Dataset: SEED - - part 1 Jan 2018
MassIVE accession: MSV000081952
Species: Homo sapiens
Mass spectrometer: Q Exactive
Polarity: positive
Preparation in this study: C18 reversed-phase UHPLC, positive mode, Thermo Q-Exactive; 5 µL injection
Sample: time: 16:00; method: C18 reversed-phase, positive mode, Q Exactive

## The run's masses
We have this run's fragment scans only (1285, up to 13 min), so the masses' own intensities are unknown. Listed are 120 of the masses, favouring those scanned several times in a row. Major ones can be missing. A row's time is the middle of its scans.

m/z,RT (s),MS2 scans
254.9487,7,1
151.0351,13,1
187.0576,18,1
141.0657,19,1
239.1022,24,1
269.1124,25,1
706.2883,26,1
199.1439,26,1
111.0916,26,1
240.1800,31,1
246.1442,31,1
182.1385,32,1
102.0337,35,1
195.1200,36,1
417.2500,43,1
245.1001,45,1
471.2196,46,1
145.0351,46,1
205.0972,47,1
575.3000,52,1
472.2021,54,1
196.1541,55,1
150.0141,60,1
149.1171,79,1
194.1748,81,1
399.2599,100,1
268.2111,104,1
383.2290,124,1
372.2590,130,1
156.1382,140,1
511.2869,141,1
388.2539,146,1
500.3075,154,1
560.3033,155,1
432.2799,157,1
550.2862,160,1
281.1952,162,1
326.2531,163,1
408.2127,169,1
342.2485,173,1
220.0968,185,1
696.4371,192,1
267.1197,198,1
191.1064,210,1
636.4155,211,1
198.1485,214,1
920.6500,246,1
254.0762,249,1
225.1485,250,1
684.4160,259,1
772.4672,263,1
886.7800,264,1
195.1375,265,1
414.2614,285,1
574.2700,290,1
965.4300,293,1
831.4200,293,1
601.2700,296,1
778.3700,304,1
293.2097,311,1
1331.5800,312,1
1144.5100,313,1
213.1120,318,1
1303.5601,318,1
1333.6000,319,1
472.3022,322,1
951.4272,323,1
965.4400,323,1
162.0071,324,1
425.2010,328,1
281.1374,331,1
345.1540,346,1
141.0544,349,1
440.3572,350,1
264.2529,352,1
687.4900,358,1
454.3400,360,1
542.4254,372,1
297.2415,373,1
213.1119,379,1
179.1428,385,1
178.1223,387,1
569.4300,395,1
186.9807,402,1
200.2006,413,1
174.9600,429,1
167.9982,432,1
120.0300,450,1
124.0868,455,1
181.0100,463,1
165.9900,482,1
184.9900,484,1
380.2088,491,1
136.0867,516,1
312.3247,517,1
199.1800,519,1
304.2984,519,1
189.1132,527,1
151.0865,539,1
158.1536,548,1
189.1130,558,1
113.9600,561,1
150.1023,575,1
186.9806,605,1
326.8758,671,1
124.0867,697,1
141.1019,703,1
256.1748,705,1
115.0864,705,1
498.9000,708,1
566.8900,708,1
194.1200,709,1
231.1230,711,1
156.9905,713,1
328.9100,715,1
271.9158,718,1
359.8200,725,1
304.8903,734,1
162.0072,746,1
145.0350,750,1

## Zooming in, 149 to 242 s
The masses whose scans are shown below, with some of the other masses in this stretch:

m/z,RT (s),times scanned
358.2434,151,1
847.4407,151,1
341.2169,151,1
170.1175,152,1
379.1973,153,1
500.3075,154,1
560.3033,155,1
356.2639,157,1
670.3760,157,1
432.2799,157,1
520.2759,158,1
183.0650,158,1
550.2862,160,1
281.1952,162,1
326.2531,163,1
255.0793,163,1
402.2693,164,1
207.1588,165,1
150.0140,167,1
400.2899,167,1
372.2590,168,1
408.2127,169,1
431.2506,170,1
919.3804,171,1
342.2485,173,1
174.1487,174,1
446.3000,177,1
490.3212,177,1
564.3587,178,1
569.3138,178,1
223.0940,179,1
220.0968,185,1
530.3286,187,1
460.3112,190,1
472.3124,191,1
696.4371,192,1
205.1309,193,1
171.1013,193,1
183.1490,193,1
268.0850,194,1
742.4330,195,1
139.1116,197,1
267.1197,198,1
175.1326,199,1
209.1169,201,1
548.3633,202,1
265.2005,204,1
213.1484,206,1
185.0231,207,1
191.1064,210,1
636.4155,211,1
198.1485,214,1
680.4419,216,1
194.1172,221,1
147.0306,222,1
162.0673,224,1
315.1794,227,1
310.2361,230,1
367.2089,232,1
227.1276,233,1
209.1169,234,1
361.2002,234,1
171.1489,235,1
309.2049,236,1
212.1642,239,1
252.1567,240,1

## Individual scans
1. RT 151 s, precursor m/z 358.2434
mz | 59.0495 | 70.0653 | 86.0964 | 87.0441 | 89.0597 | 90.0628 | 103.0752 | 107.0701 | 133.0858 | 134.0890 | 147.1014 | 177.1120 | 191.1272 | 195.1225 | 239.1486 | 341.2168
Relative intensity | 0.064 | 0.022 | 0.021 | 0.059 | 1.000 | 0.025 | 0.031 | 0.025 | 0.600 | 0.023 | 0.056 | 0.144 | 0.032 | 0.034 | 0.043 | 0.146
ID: Likely formula C15H32O8 ([M+NH4]+, ion C15H36NO8+). (p = 1.00).
Peak formulas, by exact mass: m/z 59.0495 C3H7O+; m/z 87.0441 C4H7O2+; m/z 89.0597 C4H9O2+; m/z 133.0858 C6H13O3+; m/z 147.1014 C7H15O3+; m/z 177.1120 C8H17O4+; m/z 239.1486 C10H23O6+ (C5H13NO2 lost); m/z 341.2168 C15H33O8+ (NH3 lost)

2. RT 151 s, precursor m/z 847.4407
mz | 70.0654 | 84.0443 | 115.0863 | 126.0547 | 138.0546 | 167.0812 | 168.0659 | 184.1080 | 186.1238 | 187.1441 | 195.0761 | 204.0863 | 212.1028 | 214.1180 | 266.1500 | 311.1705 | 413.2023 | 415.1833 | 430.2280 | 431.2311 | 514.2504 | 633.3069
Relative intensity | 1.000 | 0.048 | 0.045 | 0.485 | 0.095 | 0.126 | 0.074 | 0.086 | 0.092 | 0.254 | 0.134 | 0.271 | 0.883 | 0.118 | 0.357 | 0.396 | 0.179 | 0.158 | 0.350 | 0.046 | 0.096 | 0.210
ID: Likely formula C36H62N8O15 ([M+H]+, ion C36H63N8O15+). (p = 0.72).
Peak formulas, by exact mass: m/z 70.0654 C4H8N+; m/z 84.0443 C4H6NO+; m/z 115.0863 C5H11N2O+; m/z 126.0547 C6H8NO2+; m/z 138.0546 C7H8NO2+; m/z 167.0812 C8H11N2O2+; m/z 168.0659 C8H10NO3+; m/z 184.1080 C8H14N3O2+; m/z 186.1238 C8H16N3O2+; m/z 187.1441 C9H19N2O2+; m/z 195.0761 C9H11N2O3+; m/z 204.0863 C8H14NO5+; m/z 212.1028 C9H14N3O3+; m/z 214.1180 C9H16N3O3+; m/z 266.1500 C13H20N3O3+

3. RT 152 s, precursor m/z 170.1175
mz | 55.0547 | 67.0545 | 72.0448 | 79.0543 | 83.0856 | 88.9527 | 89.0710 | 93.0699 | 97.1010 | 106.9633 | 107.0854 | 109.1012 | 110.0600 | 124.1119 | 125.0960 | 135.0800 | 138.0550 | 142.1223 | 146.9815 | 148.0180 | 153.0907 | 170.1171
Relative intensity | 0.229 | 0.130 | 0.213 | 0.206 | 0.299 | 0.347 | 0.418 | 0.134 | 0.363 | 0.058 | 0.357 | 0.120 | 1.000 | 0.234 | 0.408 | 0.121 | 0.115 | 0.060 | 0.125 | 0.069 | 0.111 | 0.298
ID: Composition C9H16NO2+; not identified further. (p = 1.00).
Peak formulas, by exact mass: m/z 55.0547 C4H7+ (C5H9NO2 lost); m/z 67.0545 C5H7+ (C4H9NO2 lost); m/z 72.0448 C3H6NO+ (C6H10O lost); m/z 79.0543 C6H7+ (C3H9NO2 lost); m/z 83.0856 C6H11+ (C3H5NO2 lost); m/z 93.0699 C7H9+ (C2H7NO2 lost); m/z 97.1010 C7H13+ (C2H3NO2 lost); m/z 107.0854 C8H11+ (CH5NO2 lost); m/z 109.1012 C8H13+ (CH3NO2 lost); m/z 110.0600 C6H8NO+ (C3H8O lost); m/z 124.1119 C8H14N+ (CH2O2 lost); m/z 125.0960 C8H13O+ (CH3NO lost); m/z 135.0800 C9H11O+ (H2O + NH3 lost); m/z 142.1223 C8H16NO+ (CO lost); m/z 153.0907 C9H13O2+ (NH3 lost); m/z 170.1171 precursor

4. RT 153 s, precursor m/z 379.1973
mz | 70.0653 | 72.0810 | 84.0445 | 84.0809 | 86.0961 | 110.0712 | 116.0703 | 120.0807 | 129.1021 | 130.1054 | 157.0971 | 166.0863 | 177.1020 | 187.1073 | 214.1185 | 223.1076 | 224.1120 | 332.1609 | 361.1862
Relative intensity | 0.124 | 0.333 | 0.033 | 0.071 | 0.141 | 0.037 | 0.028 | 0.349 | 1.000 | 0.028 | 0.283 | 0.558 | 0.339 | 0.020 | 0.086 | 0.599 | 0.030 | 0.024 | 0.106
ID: Likely formula C18H26N4O5 ([M+H]+, ion C18H27N4O5+). (p = 0.99).
Peak formulas, by exact mass: m/z 70.0653 C4H8N+; m/z 72.0810 C4H10N+; m/z 84.0809 C5H10N+; m/z 86.0961 C5H12N+; m/z 120.0807 C8H10N+; m/z 129.1021 C6H13N2O+; m/z 157.0971 C7H13N2O2+; m/z 166.0863 C9H12NO2+; m/z 177.1020 C10H13N2O+; m/z 214.1185 C9H16N3O3+ (C9H11NO2 lost); m/z 223.1076 C11H15N2O3+ (C7H12N2O2 lost); m/z 361.1862 C18H25N4O4+ (H2O lost)
Chance of each structure for C18H26N4O5 [M+H]+: CC(C)C(NC(=O)CN)C(=O)NCC(=O)NC(Cc1ccccc1)C(=O)O (in silico) 21%; other 79%

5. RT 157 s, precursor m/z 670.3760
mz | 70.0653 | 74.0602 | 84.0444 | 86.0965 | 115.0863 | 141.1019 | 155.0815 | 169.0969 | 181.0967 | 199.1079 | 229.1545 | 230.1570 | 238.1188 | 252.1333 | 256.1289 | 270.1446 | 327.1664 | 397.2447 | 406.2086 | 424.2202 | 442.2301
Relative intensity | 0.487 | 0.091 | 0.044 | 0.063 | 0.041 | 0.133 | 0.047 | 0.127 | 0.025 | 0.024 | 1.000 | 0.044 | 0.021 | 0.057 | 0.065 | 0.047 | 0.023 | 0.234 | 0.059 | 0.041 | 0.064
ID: By mass alone: 169.0969 C8H13N2O2+, 141.1019 C7H13N2O+, 86.0965 C5H12N+, 74.0602 C3H8NO+, 70.0653 C4H8N+.

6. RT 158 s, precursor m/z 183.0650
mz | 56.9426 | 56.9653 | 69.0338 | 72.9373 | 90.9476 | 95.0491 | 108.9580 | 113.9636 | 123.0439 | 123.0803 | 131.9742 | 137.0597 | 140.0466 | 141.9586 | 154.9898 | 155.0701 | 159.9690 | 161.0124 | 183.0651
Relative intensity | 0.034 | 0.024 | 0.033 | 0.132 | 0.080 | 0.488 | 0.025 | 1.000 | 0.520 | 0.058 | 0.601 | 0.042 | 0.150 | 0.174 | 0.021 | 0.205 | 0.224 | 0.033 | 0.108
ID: Likely formula C9H10O4 ([M+H]+, ion C9H11O4+). Some main peaks are unassigned, so the spectrum may be mixed.

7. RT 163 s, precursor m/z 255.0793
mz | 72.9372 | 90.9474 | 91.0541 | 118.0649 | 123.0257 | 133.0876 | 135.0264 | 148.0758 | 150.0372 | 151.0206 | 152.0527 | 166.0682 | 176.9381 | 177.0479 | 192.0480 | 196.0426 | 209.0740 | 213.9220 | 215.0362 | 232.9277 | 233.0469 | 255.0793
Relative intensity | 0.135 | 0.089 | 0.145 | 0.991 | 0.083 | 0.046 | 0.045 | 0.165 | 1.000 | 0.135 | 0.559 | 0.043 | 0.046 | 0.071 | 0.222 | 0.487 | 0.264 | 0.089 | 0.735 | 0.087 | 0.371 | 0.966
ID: Likely formula C11H14N2O3S ([M+H]+, ion C11H15N2O3S+). (p = 0.79).
Peak formulas, by exact mass: m/z 91.0541 C7H7+ (C4H8N2O3S lost); m/z 118.0649 C8H8N+ (C3H7NO3S lost); m/z 123.0257 C7H7S+ (C4H8N2O3 lost); m/z 135.0264 C8H7S+ (C3H8N2O3 lost); m/z 148.0758 C9H10NO+ (C2H5NO2S lost); m/z 150.0372 C8H8NS+ (C3H7NO3 lost); m/z 151.0206 C8H7OS+ (C3H8N2O2 lost); m/z 152.0527 C8H10NS+ (C3H5NO3 lost); m/z 166.0682 C9H12NS+ (C2H3NO3 lost); m/z 177.0479 C9H9N2S+ (C2H6O3 lost); m/z 192.0480 C10H10NOS+ (CH5NO2 lost); m/z 196.0426 C9H10NO2S+ (C2H5NO lost); m/z 209.0740 C10H13N2OS+ (CH2O2 lost); m/z 255.0793 precursor

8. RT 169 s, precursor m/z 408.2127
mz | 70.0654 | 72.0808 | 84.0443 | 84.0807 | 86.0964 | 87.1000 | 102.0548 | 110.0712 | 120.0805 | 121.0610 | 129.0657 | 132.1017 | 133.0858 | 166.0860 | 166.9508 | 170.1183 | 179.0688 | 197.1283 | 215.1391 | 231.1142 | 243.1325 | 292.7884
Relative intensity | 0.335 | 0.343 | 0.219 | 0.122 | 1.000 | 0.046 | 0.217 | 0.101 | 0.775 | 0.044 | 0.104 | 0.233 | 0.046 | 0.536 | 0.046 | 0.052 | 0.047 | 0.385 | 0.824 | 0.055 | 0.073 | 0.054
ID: [M+H]+ of C20H29N3O6; a weak lead is Glu-Ile-Phe, CCC(C)C(NC(=O)C(N)CCC(=O)O)C(=O)NC(Cc1ccccc1)C(=O)O or something close to it. (p = 0.53).
Peak formulas, by exact mass: m/z 70.0654 C4H8N+; m/z 72.0808 C4H10N+; m/z 84.0443 C4H6NO+; m/z 84.0807 C5H10N+; m/z 86.0964 C5H12N+; m/z 102.0548 C4H8NO2+; m/z 110.0712 C5H8N3+; m/z 120.0805 C8H10N+; m/z 121.0610 C3H9N2O3+; m/z 129.0657 C5H9N2O2+; m/z 132.1017 C6H14NO2+; m/z 133.0858 C6H13O3+; m/z 166.0860 C9H12NO2+; m/z 170.1183 C9H16NO2+; m/z 197.1283 C10H17N2O2+; m/z 215.1391 C10H19N2O3+ (C10H11NO3 lost)

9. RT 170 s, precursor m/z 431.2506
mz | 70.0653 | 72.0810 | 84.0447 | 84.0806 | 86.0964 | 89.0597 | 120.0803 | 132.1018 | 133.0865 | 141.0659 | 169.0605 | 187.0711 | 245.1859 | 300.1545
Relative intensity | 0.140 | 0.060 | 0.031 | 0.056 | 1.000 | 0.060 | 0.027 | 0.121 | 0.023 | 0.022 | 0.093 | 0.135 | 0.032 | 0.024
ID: Likely formula C19H34N4O7 ([M+H]+, ion C19H35N4O7+). (p = 0.90).
Peak formulas, by exact mass: m/z 70.0653 C4H8N+; m/z 72.0810 C4H10N+; m/z 84.0806 C5H10N+; m/z 86.0964 C5H12N+; m/z 89.0597 C4H9O2+; m/z 132.1018 C6H14NO2+; m/z 169.0605 C7H9N2O3+; m/z 187.0711 C7H11N2O4+

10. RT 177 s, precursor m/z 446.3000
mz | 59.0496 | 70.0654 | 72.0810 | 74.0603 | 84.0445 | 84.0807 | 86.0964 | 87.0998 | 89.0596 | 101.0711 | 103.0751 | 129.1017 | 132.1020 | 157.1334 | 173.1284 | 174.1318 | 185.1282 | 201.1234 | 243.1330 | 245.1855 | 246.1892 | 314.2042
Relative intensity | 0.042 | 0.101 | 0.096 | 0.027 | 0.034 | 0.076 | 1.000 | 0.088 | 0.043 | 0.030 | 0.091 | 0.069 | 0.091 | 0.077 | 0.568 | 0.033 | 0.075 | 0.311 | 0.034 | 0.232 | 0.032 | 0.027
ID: By mass alone: 173.1284 C8H17N2O2+, 157.1334 C8H17N2O+, 132.1020 C6H14NO2+, 103.0751 C5H11O2+, 86.0964 C5H12N+, 84.0807 C5H10N+, 72.0810 C4H10N+, 70.0654 C4H8N+. Ranked ion formulas (unconfirmed): C25H40N3O4+ 0.19.

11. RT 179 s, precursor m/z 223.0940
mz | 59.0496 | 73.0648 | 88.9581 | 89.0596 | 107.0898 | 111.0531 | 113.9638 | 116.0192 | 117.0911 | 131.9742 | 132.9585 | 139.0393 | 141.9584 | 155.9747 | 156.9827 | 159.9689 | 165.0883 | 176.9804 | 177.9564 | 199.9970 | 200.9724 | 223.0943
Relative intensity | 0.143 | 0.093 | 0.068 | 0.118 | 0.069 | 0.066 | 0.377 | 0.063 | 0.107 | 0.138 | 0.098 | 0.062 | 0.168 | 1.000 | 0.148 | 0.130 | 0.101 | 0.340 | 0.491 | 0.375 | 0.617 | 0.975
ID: By mass alone: 117.0911 C6H13O2+, 89.0596 C4H9O2+, 73.0648 C4H9O+, 59.0496 C3H7O+.

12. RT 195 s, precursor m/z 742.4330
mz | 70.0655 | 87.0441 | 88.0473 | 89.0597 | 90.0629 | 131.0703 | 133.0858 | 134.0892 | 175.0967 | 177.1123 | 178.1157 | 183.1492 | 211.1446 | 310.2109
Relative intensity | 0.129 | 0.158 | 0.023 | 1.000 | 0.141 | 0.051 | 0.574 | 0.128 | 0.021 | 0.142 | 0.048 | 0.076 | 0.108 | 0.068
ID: Composition C34H60N7O11+; not identified further. This scan alone may not settle the call. (p = 0.95).
Peak formulas, by exact mass: m/z 70.0655 C4H8N+; m/z 87.0441 C4H7O2+; m/z 89.0597 C4H9O2+; m/z 131.0703 C6H11O3+; m/z 133.0858 C6H13O3+; m/z 177.1123 C8H17O4+; m/z 183.1492 C10H19N2O+; m/z 211.1446 C11H19N2O2+

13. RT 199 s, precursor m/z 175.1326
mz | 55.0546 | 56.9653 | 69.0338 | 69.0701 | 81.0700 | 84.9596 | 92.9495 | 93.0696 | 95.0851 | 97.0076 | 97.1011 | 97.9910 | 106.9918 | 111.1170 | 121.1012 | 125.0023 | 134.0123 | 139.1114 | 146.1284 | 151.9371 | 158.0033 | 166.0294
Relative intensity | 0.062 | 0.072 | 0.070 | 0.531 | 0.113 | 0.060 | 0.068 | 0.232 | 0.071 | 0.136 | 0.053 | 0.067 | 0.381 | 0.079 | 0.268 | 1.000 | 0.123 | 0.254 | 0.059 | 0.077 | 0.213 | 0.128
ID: Likely formula C9H18O3 ([M+H]+, ion C9H19O3+). Some main peaks are unassigned, so the spectrum may be mixed.

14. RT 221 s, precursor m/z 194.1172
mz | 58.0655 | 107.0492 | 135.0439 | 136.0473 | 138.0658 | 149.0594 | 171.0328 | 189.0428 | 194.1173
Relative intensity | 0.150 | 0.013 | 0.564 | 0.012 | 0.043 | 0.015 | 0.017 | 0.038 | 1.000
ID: [M]+ of C11H16NO2; best candidate, uncertain: (4-carboxyphenyl)methyl-trimethylazanium, C[N+](C)(C)Cc1ccc(C(=O)O)cc1. (p = 0.56).
Peak formulas, by exact mass: m/z 58.0655 C3H8N+ (C8H8O2 lost); m/z 135.0439 C8H7O2+ (C3H9N lost); m/z 194.1173 precursor
Chance of each structure for C11H16NO2 [M]+: (4-carboxyphenyl)methyl-trimethylazanium, C[N+](C)(C)Cc1ccc(C(=O)O)cc1 56%; (3-carboxyphenyl)methyl-trimethylazanium, C[N+](C)(C)Cc1cccc(C(=O)O)c1 6%; other 38%

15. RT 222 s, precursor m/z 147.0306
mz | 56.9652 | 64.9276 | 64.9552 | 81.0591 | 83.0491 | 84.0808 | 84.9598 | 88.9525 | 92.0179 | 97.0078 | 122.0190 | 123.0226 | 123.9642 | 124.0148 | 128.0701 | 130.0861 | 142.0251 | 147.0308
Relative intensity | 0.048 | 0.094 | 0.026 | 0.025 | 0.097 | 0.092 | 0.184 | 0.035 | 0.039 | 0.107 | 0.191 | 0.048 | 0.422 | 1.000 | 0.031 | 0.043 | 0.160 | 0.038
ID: By mass alone: 83.0491 C5H7O+.

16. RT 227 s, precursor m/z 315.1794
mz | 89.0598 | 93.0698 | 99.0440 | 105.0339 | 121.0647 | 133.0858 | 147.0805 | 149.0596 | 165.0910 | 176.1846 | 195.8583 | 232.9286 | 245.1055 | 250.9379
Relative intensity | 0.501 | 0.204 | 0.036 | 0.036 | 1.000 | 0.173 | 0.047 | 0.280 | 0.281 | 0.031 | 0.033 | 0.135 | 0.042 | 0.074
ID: Likely 2-[2-[2-[2-(2-phenoxyethoxy)ethoxy]ethoxy]ethoxy]ethanol, OCCOCCOCCOCCOCCOc1ccccc1 (C16H26O6, [M+H]+). (p = 0.72).
Peak formulas, by exact mass: m/z 89.0598 C4H9O2+ (*CCOCCO); m/z 93.0698 C7H9+; m/z 121.0647 C8H9O+ (*CCOc1ccccc1); m/z 133.0858 C6H13O3+ (*CCOCCOCCO); m/z 147.0805 C10H11O+; m/z 149.0596 C9H9O2+; m/z 165.0910 C10H13O2+ (*CCOCCOc1ccccc1)
Chance of each structure for C16H26O6 [M+H]+: 2-[2-[2-[2-(2-phenoxyethoxy)ethoxy]ethoxy]ethoxy]ethanol, OCCOCCOCCOCCOCCOc1ccccc1 72%; other 28%

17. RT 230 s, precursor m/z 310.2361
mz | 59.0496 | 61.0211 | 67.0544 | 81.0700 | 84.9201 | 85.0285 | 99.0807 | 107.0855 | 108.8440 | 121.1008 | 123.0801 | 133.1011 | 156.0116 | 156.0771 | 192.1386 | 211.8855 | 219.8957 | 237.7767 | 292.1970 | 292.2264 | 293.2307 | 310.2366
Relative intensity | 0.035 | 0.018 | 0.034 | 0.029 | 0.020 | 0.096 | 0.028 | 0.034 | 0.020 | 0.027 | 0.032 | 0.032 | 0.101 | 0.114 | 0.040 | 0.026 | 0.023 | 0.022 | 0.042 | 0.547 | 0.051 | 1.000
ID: Composition C18H32NO3+; not identified further. This scan alone may not settle the call. (p = 0.91).
Peak formulas, by exact mass: m/z 59.0496 C3H7O+; m/z 67.0544 C5H7+; m/z 81.0700 C6H9+; m/z 85.0285 C4H5O2+; m/z 99.0807 C6H11O+; m/z 107.0855 C8H11+; m/z 121.1008 C9H13+ (C9H19NO3 lost); m/z 123.0801 C8H11O+ (C10H21NO2 lost); m/z 133.1011 C10H13+ (C8H19NO3 lost); m/z 192.1386 C12H18NO+ (C6H14O2 lost); m/z 292.2264 C18H30NO2+ (H2O lost); m/z 310.2366 precursor

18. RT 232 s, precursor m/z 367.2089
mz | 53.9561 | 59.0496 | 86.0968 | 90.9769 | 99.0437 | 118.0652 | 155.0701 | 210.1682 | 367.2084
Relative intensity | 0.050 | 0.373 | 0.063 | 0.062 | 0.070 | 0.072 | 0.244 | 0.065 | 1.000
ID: By mass alone: 155.0701 C8H11O3+, 118.0652 C8H8N+, 86.0968 C5H12N+, 59.0496 C3H7O+.

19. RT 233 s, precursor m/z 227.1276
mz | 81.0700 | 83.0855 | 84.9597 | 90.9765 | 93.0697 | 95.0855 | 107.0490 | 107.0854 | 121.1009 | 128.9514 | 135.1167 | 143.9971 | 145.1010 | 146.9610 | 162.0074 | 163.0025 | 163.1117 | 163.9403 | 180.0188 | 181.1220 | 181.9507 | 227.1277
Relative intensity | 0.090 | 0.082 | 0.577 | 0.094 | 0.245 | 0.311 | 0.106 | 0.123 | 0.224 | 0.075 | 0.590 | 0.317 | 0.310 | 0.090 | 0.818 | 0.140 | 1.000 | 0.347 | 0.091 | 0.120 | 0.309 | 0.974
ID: Likely formula C12H18O4 ([M+H]+, ion C12H19O4+). (p = 0.72).
Peak formulas, by exact mass: m/z 81.0700 C6H9+ (C6H10O4 lost); m/z 83.0855 C6H11+ (C6H8O4 lost); m/z 93.0697 C7H9+ (C5H10O4 lost); m/z 95.0855 C7H11+ (C5H8O4 lost); m/z 107.0490 C7H7O+ (C5H12O3 lost); m/z 107.0854 C8H11+ (C4H8O4 lost); m/z 121.1009 C9H13+ (C3H6O4 lost); m/z 135.1167 C10H15+ (C2H4O4 lost); m/z 145.1010 C11H13+; m/z 163.1117 C11H15O+ (CH2O2 + H2O lost); m/z 181.1220 C11H17O2+ (CH2O2 lost); m/z 227.1277 precursor

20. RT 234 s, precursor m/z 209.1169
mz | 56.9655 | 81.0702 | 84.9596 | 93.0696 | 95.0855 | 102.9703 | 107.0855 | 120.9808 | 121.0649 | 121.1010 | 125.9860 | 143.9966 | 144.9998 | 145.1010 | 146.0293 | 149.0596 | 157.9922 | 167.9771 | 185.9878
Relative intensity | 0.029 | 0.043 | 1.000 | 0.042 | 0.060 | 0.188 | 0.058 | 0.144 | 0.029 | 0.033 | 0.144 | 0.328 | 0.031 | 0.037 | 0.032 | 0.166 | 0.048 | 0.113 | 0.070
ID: Likely calcium adduct ion: CaC6H21N2O3+. (p = 0.59)

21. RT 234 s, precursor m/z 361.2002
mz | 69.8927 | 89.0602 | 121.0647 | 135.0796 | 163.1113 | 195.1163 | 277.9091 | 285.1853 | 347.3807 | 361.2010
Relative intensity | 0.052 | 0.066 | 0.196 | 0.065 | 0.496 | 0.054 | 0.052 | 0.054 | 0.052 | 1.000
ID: Tentative composition C21H29O5+. (p = 0.70).
Peak formulas, by exact mass: m/z 121.0647 C8H9O+; m/z 135.0796 C9H11O+; m/z 163.1113 C11H15O+ (C10H14O4 lost); m/z 195.1163 C15H15+ (C6H14O5 lost); m/z 285.1853 C19H25O2+ (C2H4O3 lost); m/z 361.2010 precursor

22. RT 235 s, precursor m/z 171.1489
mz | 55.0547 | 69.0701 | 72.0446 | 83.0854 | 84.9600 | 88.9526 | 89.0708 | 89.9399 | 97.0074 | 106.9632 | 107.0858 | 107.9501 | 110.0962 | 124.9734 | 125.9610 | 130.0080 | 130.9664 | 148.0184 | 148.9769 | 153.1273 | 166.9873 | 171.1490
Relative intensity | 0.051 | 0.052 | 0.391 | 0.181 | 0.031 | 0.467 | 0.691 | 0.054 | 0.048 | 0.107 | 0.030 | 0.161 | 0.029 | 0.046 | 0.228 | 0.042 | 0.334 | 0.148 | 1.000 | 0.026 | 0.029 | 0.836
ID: Tentative composition C9H19N2O+. Some main peaks are unassigned, so the spectrum may be mixed.

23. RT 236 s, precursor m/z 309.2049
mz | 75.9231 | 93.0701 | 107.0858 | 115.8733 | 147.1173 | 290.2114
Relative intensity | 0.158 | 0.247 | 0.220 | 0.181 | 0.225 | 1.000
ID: By mass alone: 147.1173 C11H15+, 107.0858 C8H11+, 93.0701 C7H9+.

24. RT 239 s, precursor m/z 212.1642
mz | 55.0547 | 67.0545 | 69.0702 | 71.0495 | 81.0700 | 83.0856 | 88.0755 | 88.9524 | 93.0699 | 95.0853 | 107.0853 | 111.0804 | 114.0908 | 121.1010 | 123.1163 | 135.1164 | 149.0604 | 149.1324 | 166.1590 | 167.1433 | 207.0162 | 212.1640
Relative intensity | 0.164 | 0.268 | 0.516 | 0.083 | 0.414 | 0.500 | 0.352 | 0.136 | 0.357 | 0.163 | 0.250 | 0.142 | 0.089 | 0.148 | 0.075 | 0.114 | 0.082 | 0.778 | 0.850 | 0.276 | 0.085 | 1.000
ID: Composition C12H22NO2+; not identified further. (p = 1.00).
Peak formulas, by exact mass: m/z 55.0547 C4H7+ (C8H15NO2 lost); m/z 67.0545 C5H7+ (C7H15NO2 lost); m/z 69.0702 C5H9+ (C7H13NO2 lost); m/z 71.0495 C4H7O+ (C8H15NO lost); m/z 81.0700 C6H9+ (C6H13NO2 lost); m/z 83.0856 C6H11+ (C6H11NO2 lost); m/z 88.0755 C4H10NO+ (C8H12O lost); m/z 93.0699 C7H9+ (C5H13NO2 lost); m/z 95.0853 C7H11+ (C5H11NO2 lost); m/z 107.0853 C8H11+ (C4H11NO2 lost); m/z 111.0804 C7H11O+ (C5H11NO lost); m/z 114.0908 C6H12NO+ (C6H10O lost); m/z 121.1010 C9H13+ (C3H9NO2 lost); m/z 123.1163 C9H15+ (C3H7NO2 lost); m/z 135.1164 C10H15+ (C2H7NO2 lost); m/z 149.1324 C11H17+ (CH5NO2 lost); m/z 166.1590 C11H20N+ (CH2O2 lost); m/z 167.1433 C11H19O+ (CH3NO lost); m/z 212.1640 precursor

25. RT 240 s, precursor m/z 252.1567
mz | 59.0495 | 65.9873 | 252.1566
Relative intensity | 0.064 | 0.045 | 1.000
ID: Likely formula C12H23NO3 ([M+Na]+, ion C12H23NNaO3+). Another ion of the same compound would help confirm this. (p = 0.92).
Peak formulas, by exact mass: m/z 59.0495 C3H7O+ (C9H16NNaO2 lost); m/z 252.1566 precursor

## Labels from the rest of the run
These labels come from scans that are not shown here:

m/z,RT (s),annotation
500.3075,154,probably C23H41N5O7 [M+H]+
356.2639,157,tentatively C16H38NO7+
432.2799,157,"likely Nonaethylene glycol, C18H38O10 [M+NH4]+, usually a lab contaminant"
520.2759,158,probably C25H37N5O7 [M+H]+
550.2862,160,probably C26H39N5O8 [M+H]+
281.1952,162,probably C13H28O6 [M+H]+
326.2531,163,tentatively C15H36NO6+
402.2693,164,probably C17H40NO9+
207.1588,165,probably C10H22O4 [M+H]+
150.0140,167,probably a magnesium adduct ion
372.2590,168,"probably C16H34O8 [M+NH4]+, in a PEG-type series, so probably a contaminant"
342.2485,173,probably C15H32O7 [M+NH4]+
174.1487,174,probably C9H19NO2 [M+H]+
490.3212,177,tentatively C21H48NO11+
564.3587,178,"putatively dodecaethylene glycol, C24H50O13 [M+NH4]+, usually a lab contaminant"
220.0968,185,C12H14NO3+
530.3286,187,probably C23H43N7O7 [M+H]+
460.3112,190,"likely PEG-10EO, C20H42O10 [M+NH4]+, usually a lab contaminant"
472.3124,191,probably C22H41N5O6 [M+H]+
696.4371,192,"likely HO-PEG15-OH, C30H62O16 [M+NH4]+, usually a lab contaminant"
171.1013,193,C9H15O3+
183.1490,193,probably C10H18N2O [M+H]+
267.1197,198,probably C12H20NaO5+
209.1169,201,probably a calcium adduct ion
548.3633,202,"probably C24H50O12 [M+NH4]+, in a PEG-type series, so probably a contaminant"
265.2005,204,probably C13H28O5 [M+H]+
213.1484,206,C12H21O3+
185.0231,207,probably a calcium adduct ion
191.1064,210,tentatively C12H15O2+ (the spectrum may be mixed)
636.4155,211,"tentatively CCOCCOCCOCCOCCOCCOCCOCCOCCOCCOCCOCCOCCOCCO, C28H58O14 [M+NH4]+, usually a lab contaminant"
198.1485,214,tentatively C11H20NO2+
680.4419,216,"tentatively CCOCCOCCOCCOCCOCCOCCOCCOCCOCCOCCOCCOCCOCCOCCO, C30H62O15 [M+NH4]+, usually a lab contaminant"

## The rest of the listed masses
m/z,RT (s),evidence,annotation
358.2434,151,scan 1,probably C15H32O8 [M+NH4]+
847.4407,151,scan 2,probably C36H62N8O15 [M+H]+
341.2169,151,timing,probably [M+H]+ of the molecule that gives 358.2434 (C15H32O8)
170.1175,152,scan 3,C9H16NO2+
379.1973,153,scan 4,probably C18H26N4O5 [M+H]+
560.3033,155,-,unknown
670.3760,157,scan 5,unknown
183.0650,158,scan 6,probably C9H10O4 [M+H]+ (the spectrum may be mixed)
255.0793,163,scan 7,probably C11H14N2O3S [M+H]+
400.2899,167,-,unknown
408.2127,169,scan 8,"tentatively Glu-Ile-Phe or an isomer, C20H29N3O6 [M+H]+"
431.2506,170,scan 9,probably C19H34N4O7 [M+H]+
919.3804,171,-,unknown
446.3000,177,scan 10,unknown
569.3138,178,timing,"probably [M+Na]+ of the molecule that gives 564.3587 (putatively dodecaethylene glycol), usually a lab contaminant"
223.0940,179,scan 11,unknown
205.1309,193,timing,probably [M+Na]+ of the molecule that gives 183.1490 (C10H18N2O)
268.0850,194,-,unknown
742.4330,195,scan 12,probably C34H60N7O11+
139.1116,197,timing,probably [M+H-2H2O]+ of the molecule that gives 175.1326 (C9H18O3)
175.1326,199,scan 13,probably C9H18O3 [M+H]+ (the spectrum may be mixed)
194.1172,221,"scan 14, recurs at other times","tentatively (4-carboxyphenyl)methyl-trimethylazanium, C11H16NO2 [M]+, usually a lab contaminant (perhaps background, or a peak's tail)"
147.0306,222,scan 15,unknown
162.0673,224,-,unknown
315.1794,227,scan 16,"likely 2-[2-[2-[2-(2-phenoxyethoxy)ethoxy]ethoxy]ethoxy]ethanol, C16H26O6 [M+H]+, usually a lab contaminant"
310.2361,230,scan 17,probably C18H32NO3+
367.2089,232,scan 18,unknown
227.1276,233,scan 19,probably C12H18O4 [M+H]+
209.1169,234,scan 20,probably a calcium adduct ion
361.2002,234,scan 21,tentatively C21H29O5+
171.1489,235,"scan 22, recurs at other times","tentatively C9H19N2O+ (the spectrum may be mixed) (perhaps background, or a peak's tail)"
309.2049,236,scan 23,unknown
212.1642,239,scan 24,C12H22NO2+
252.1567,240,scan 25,probably C12H23NO3 [M+Na]+

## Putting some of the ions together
- At 151 s, 2 masses probably come from one molecule, C15H32O8: 358.2434 [M+NH4]+ and 341.2169 [M+H]+.
- At 178 s, 2 masses probably come from one molecule, putatively dodecaethylene glycol (C24H50O13), usually a lab contaminant: 564.3587 [M+NH4]+ and 569.3138 [M+Na]+.
- At 193 s, 2 masses probably come from one molecule, C10H18N2O: 183.1490 [M+H]+ and 205.1309 [M+Na]+.
- At 199 s, 2 masses probably come from one molecule, C9H18O3: 175.1326 [M+H]+ and 139.1116 [M+H-2H2O]+.